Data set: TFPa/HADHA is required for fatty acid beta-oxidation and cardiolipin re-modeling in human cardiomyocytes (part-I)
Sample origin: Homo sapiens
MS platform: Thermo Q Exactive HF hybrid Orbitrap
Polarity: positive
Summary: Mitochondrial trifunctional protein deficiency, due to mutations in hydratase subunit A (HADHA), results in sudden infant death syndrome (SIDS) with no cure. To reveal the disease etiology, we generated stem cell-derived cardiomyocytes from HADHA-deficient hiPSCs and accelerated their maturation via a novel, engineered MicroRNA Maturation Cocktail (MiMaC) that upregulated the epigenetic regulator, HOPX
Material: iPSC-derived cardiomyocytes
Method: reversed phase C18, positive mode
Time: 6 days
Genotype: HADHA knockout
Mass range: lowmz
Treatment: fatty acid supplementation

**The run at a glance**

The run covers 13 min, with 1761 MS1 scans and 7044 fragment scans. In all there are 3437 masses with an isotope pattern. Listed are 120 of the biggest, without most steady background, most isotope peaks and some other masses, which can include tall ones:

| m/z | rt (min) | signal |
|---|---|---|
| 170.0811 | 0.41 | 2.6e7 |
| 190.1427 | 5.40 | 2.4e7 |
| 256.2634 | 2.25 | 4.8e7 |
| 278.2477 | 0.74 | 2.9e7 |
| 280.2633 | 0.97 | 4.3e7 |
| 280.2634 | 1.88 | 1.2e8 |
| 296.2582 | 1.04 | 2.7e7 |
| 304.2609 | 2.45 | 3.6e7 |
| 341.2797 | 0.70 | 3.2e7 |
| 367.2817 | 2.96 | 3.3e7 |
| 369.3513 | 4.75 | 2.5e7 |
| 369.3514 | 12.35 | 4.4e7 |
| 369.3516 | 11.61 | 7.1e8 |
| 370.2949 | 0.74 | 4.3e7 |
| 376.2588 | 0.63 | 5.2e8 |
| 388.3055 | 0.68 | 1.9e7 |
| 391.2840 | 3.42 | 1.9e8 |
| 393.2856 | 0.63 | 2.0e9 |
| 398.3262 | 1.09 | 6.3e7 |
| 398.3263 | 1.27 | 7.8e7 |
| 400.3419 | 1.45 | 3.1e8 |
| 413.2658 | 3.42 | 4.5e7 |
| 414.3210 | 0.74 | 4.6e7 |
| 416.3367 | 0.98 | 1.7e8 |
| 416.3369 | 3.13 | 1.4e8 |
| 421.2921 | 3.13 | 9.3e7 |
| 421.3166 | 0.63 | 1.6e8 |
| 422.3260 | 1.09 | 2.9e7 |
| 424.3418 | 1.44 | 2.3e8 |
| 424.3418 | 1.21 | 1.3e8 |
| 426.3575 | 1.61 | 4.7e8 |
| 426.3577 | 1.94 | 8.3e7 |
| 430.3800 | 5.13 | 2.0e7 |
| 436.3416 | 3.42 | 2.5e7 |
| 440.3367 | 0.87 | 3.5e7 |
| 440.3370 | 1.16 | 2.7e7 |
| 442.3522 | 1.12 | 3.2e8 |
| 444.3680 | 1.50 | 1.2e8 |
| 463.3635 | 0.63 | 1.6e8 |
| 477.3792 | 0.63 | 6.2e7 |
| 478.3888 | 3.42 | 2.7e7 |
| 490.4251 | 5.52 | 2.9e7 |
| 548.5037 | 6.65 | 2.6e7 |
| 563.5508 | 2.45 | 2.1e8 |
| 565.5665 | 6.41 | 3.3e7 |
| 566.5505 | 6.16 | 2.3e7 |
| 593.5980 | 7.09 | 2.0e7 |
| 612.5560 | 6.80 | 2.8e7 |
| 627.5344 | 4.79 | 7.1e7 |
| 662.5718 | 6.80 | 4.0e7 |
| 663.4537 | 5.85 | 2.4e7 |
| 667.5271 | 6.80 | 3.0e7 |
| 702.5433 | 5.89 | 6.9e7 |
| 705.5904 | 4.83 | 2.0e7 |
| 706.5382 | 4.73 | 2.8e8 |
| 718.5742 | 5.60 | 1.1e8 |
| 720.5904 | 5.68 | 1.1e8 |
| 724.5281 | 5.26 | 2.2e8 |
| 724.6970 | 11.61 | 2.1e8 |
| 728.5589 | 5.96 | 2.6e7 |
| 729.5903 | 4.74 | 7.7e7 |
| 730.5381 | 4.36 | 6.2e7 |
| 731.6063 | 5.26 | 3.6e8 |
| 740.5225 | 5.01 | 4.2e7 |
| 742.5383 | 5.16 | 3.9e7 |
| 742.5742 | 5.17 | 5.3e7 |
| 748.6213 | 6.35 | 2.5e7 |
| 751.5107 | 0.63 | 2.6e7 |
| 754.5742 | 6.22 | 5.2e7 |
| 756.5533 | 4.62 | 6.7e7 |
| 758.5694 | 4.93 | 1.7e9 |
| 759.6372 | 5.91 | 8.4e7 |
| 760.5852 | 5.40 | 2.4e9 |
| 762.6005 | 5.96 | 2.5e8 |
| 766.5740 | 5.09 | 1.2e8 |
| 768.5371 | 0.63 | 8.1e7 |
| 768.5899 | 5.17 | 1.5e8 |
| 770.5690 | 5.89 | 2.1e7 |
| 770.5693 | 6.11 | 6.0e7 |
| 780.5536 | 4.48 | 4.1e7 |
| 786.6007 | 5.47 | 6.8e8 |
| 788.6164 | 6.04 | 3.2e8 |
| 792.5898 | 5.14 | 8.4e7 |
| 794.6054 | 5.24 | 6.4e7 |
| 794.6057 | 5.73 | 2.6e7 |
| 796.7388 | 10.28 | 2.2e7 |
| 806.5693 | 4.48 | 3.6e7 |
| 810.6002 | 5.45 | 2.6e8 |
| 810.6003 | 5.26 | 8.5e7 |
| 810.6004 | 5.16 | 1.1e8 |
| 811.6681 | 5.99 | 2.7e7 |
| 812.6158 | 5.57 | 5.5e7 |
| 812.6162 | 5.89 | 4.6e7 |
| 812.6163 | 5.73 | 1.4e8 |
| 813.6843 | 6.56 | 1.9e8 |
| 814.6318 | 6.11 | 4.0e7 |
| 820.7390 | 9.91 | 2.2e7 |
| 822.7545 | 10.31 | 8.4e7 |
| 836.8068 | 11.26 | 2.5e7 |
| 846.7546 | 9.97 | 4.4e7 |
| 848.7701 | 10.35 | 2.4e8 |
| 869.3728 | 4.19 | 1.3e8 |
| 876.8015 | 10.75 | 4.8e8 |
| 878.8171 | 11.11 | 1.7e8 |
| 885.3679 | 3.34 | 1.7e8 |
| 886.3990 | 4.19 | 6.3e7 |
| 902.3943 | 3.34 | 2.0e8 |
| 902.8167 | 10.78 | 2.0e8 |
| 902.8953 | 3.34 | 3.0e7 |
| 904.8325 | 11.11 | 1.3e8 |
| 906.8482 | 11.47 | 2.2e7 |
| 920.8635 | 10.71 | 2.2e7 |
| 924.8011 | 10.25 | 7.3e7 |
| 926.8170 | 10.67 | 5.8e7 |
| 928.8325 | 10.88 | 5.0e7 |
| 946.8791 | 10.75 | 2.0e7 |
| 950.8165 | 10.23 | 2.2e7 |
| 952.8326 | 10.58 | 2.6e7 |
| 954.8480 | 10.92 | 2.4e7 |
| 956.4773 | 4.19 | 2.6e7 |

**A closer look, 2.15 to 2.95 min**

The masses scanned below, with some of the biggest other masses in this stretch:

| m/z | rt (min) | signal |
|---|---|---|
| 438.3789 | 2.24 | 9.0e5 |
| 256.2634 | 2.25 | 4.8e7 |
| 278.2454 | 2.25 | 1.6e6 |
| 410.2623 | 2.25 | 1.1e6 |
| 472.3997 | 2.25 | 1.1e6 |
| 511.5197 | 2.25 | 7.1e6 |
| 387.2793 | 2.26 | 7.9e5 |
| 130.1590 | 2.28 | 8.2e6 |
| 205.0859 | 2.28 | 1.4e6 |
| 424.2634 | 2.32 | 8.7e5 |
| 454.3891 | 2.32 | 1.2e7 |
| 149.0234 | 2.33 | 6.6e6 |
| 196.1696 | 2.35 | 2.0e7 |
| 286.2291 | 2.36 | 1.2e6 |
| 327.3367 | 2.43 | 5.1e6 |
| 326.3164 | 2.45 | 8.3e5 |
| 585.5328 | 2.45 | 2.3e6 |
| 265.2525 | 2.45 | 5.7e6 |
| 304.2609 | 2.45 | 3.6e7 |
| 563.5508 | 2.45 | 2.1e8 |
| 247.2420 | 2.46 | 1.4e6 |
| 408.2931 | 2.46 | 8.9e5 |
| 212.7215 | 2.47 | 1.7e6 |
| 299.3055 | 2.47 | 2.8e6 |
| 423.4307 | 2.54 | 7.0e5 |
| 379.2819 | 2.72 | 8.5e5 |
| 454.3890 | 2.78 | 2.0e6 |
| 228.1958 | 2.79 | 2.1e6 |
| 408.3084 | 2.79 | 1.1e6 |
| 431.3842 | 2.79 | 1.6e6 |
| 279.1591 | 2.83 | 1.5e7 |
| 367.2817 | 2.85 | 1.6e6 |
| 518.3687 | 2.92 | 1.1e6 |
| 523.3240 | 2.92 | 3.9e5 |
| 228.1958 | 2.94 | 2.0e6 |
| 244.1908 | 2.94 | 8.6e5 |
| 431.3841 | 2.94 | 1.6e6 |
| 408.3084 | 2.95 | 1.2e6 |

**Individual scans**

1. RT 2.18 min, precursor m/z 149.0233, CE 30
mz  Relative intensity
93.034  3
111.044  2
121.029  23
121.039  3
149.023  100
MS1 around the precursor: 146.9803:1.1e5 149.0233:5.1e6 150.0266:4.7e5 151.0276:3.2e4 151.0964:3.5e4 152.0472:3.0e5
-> Composition C8H5O3+; not identified further.
Fragment ions:
93.034: C6H5O+ loss of C2O2
121.029: C7H5O2+ loss of CO
149.023: C8H5O3+ precursor

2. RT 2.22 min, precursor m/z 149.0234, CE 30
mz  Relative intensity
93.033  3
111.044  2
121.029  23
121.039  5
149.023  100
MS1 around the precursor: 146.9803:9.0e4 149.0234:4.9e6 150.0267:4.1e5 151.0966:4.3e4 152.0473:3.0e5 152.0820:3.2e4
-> Composition C8H5O3+; not identified further.
Fragment ions:
93.033: C6H5O+ loss of C2O2
121.029: C7H5O2+ loss of CO
149.023: C8H5O3+ precursor

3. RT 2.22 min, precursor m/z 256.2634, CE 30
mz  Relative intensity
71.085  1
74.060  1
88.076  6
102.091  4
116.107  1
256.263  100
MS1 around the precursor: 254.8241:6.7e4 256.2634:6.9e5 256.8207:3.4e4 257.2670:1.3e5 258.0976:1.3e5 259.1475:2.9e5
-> C16H33NO, [M+H]+: Palmitamide or an isomer (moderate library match). CCCCCCCCCCCCCCCC(N)=O Branching and double-bond position are not determined by this spectrum.
Fragment ions:
71.085: C5H11+
74.060: C3H8NO+
88.076: C4H10NO+
102.091: C5H12NO+
116.107: C6H14NO+
256.263: C16H34NO+ precursor

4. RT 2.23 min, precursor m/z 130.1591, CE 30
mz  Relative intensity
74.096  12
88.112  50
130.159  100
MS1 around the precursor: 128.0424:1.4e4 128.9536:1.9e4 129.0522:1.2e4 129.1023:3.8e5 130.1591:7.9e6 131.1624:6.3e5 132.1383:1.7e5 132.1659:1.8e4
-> Composition C8H20N+; not identified further. Likely class: Organonitrogen compounds. May be an in-source fragment.
Fragment ions:
74.096: C4H12N+ loss of C4H8
88.112: C5H14N+ loss of C3H6
130.159: C8H20N+ precursor

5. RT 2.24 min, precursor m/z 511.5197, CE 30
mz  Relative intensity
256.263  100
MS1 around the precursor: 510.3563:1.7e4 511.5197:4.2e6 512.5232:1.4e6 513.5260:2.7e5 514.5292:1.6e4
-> Comes out with scan 3, and the two masses fit one molecule, C16H33NO, as [M+H]+ there and [2M+H]+ here. The ion is then C32H67N2O2+.
Fragment ions:
256.263: C16H34NO+

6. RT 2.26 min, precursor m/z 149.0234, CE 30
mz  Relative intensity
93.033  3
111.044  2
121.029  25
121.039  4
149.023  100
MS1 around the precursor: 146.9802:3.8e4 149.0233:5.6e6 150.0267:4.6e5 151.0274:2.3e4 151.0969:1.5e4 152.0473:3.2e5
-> Composition C8H5O3+; not identified further.
Fragment ions:
93.033: C6H5O+ loss of C2O2
121.029: C7H5O2+ loss of CO
149.023: C8H5O3+ precursor

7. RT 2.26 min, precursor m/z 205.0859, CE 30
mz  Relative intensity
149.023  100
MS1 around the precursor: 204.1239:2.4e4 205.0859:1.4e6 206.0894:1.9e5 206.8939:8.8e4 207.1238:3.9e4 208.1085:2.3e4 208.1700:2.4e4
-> Composition C12H13O3+; not identified further. May be an in-source fragment.
Fragment ions:
149.023: C8H5O3+ loss of C4H8

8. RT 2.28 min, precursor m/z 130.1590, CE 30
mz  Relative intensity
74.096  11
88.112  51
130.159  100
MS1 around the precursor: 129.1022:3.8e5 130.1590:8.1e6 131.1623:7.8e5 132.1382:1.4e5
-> Composition C8H20N+; not identified further. Likely class: Organonitrogen compounds. May be an in-source fragment.
Fragment ions:
74.096: C4H12N+ loss of C4H8
88.112: C5H14N+ loss of C3H6
130.159: C8H20N+ precursor

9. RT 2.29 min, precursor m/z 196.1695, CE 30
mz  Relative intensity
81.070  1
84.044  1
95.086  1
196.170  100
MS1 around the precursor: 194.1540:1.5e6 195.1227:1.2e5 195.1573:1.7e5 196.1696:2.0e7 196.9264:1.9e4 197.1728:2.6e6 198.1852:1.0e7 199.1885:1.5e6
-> Composition C12H22NO+; not identified further.
Fragment ions:
81.070: C6H9+
84.044: C4H6NO+
95.086: C7H11+
196.170: C12H22NO+ precursor

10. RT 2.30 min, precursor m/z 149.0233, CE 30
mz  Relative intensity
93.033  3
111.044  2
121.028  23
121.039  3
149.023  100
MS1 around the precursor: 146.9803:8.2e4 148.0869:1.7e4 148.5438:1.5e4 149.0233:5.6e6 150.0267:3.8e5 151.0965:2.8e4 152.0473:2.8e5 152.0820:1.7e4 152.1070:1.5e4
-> Composition C8H5O3+; not identified further.
Fragment ions:
93.033: C6H5O+ loss of C2O2
121.028: C7H5O2+ loss of CO
149.023: C8H5O3+ precursor

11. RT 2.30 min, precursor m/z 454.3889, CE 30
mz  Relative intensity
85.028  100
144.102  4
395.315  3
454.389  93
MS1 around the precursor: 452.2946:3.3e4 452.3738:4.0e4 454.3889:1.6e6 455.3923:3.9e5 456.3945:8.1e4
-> [M+H]+ of CAR 20:1, C27H51NO4 (rule-based lipid annotation).
Fragment ions:
85.028: C4H5O2+
454.389: C27H52NO4+ precursor

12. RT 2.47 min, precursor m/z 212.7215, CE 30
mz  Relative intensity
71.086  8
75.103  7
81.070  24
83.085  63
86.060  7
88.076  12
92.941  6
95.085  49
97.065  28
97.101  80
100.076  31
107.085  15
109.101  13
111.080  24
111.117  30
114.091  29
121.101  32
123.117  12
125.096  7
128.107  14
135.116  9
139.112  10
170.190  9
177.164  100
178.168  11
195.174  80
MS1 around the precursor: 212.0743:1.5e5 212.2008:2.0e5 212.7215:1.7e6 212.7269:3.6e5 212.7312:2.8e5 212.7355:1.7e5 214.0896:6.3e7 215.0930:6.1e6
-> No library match. Formula: undetermined.

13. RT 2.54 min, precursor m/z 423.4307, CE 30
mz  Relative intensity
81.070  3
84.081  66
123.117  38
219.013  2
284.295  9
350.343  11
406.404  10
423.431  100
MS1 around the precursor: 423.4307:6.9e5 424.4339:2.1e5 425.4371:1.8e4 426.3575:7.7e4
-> [M+H]+ of C27H54N2O; probably N-(2,2,6,6-tetramethylpiperidin-4-yl)octadecanamide, CCCCCCCCCCCCCCCCCC(=O)NC1CC(C)(C)NC(C)(C)C1 or a near isomer. Likely class: Fatty Acyls.
Fragment ions:
84.081: C5H10N+
123.117: C9H15+
284.295: C18H38NO+
350.343: C23H44NO+ loss of C4H11N
406.404: C27H52NO+ loss of NH3
423.431: C27H55N2O+ precursor

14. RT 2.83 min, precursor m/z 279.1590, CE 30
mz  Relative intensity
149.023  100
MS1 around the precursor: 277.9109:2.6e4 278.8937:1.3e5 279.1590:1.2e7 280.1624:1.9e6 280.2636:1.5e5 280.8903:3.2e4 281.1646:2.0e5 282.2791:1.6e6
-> [M+H]+ of C16H22O4; a weak lead is Dibutyl phthalate, CCCCOC(=O)c1ccccc1C(=O)OCCCC or something close to it.
Chance of each structure for C16H22O4 [M+H]+:
Dibutyl phthalate, CCCCOC(=O)c1ccccc1C(=O)OCCCC: 0.44
Diisobutyl phthalate, CC(C)COC(=O)c1ccccc1C(=O)OCC(C)C: 0.04
Butyl isobutyl phthalate, CCCCOC(=O)c1ccccc1C(=O)OCC(C)C: 0.03
Octyl hydrogen phthalate, CCCCCCCCOC(=O)c1ccccc1C(=O)O: 0.03
something else: 0.46
Fragment ions:
149.023: C8H5O3+

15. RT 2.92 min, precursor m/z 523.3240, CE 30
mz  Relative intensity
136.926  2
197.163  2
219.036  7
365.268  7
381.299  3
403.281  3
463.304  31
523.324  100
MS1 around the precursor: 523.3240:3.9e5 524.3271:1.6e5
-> Likely formula C27H48O8 ([M+Na]+, ion C27H48NaO8+).
Fragment ions:
365.268: C22H37O4+
381.299: C21H42NaO4+
403.281: C23H40NaO4+
463.304: C25H44NaO6+ loss of C2H4O2
523.324: C27H48NaO8+ precursor

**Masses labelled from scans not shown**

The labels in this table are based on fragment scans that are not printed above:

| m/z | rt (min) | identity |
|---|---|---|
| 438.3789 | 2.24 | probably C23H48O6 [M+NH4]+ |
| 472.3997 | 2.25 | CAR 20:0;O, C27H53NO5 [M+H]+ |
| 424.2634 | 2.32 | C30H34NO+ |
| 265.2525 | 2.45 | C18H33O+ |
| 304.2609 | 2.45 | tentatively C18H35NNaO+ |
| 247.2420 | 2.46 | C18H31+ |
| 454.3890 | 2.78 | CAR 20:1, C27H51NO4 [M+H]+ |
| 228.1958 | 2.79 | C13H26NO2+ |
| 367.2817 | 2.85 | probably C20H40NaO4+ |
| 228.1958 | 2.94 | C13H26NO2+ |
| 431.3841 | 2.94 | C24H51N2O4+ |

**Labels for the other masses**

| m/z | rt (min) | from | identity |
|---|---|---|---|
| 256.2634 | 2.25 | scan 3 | tentatively Palmitamide or an isomer, C16H33NO [M+H]+, usually a lab contaminant |
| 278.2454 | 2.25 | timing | probably [M+Na]+ of the molecule that gives 256.2634 (tentatively Palmitamide or an isomer), usually a lab contaminant |
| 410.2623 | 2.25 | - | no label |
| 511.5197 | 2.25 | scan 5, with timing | probably [2M+H]+ of the molecule that gives 256.2634 (tentatively Palmitamide or an isomer), usually a lab contaminant |
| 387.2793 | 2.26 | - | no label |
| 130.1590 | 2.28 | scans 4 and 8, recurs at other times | C8H20N+ (perhaps background, or a peak's tail) |
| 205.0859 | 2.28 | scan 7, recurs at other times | C12H13O3+ (perhaps background, or a peak's tail) |
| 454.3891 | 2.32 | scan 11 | CAR 20:1, C27H51NO4 [M+H]+ |
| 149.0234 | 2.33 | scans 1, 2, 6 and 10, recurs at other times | C8H5O3+ (perhaps background, or a peak's tail) |
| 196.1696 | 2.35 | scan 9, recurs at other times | C12H22NO+ (perhaps background, or a peak's tail) |
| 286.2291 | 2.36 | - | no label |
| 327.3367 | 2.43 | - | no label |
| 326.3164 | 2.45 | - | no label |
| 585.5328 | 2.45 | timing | probably [2M+Na]+ of the molecule that gives 304.2609 (tentatively C18H35NO) |
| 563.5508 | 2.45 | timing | probably [2M+H]+ of the molecule that gives 304.2609 (tentatively C18H35NO) |
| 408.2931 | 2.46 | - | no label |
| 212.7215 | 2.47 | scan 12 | no label |
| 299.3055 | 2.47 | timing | probably [M+NH4]+ of the molecule that gives 304.2609 (tentatively C18H35NO) |
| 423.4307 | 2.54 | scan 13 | likely N-(2,2,6,6-tetramethylpiperidin-4-yl)octadecanamide or an isomer, C27H54N2O [M+H]+, usually a lab contaminant |
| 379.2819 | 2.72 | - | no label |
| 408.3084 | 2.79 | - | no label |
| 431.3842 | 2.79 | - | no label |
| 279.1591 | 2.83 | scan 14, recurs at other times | tentatively Dibutyl phthalate or an isomer, C16H22O4 [M+H]+, usually a lab contaminant (perhaps background, or a peak's tail) |
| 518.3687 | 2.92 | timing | probably [M+NH4]+ of the molecule that gives 523.3240 (C27H48O8) |
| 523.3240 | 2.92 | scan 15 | probably C27H48O8 [M+Na]+ |
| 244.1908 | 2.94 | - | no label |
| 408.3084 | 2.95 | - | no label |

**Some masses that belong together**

- At 2.25 min, 3 masses probably come from one molecule, tentatively Palmitamide or an isomer (C16H33NO), usually a lab contaminant: 256.2634 [M+H]+, 278.2454 [M+Na]+ and 511.5197 [2M+H]+.
- At 2.45 min, 4 masses probably come from one molecule, C18H35NO: 304.2609 [M+Na]+, 299.3055 [M+NH4]+, 563.5508 [2M+H]+ and 585.5328 [2M+Na]+.
- At 2.92 min, 2 masses probably come from one molecule, C27H48O8: 523.3240 [M+Na]+ and 518.3687 [M+NH4]+.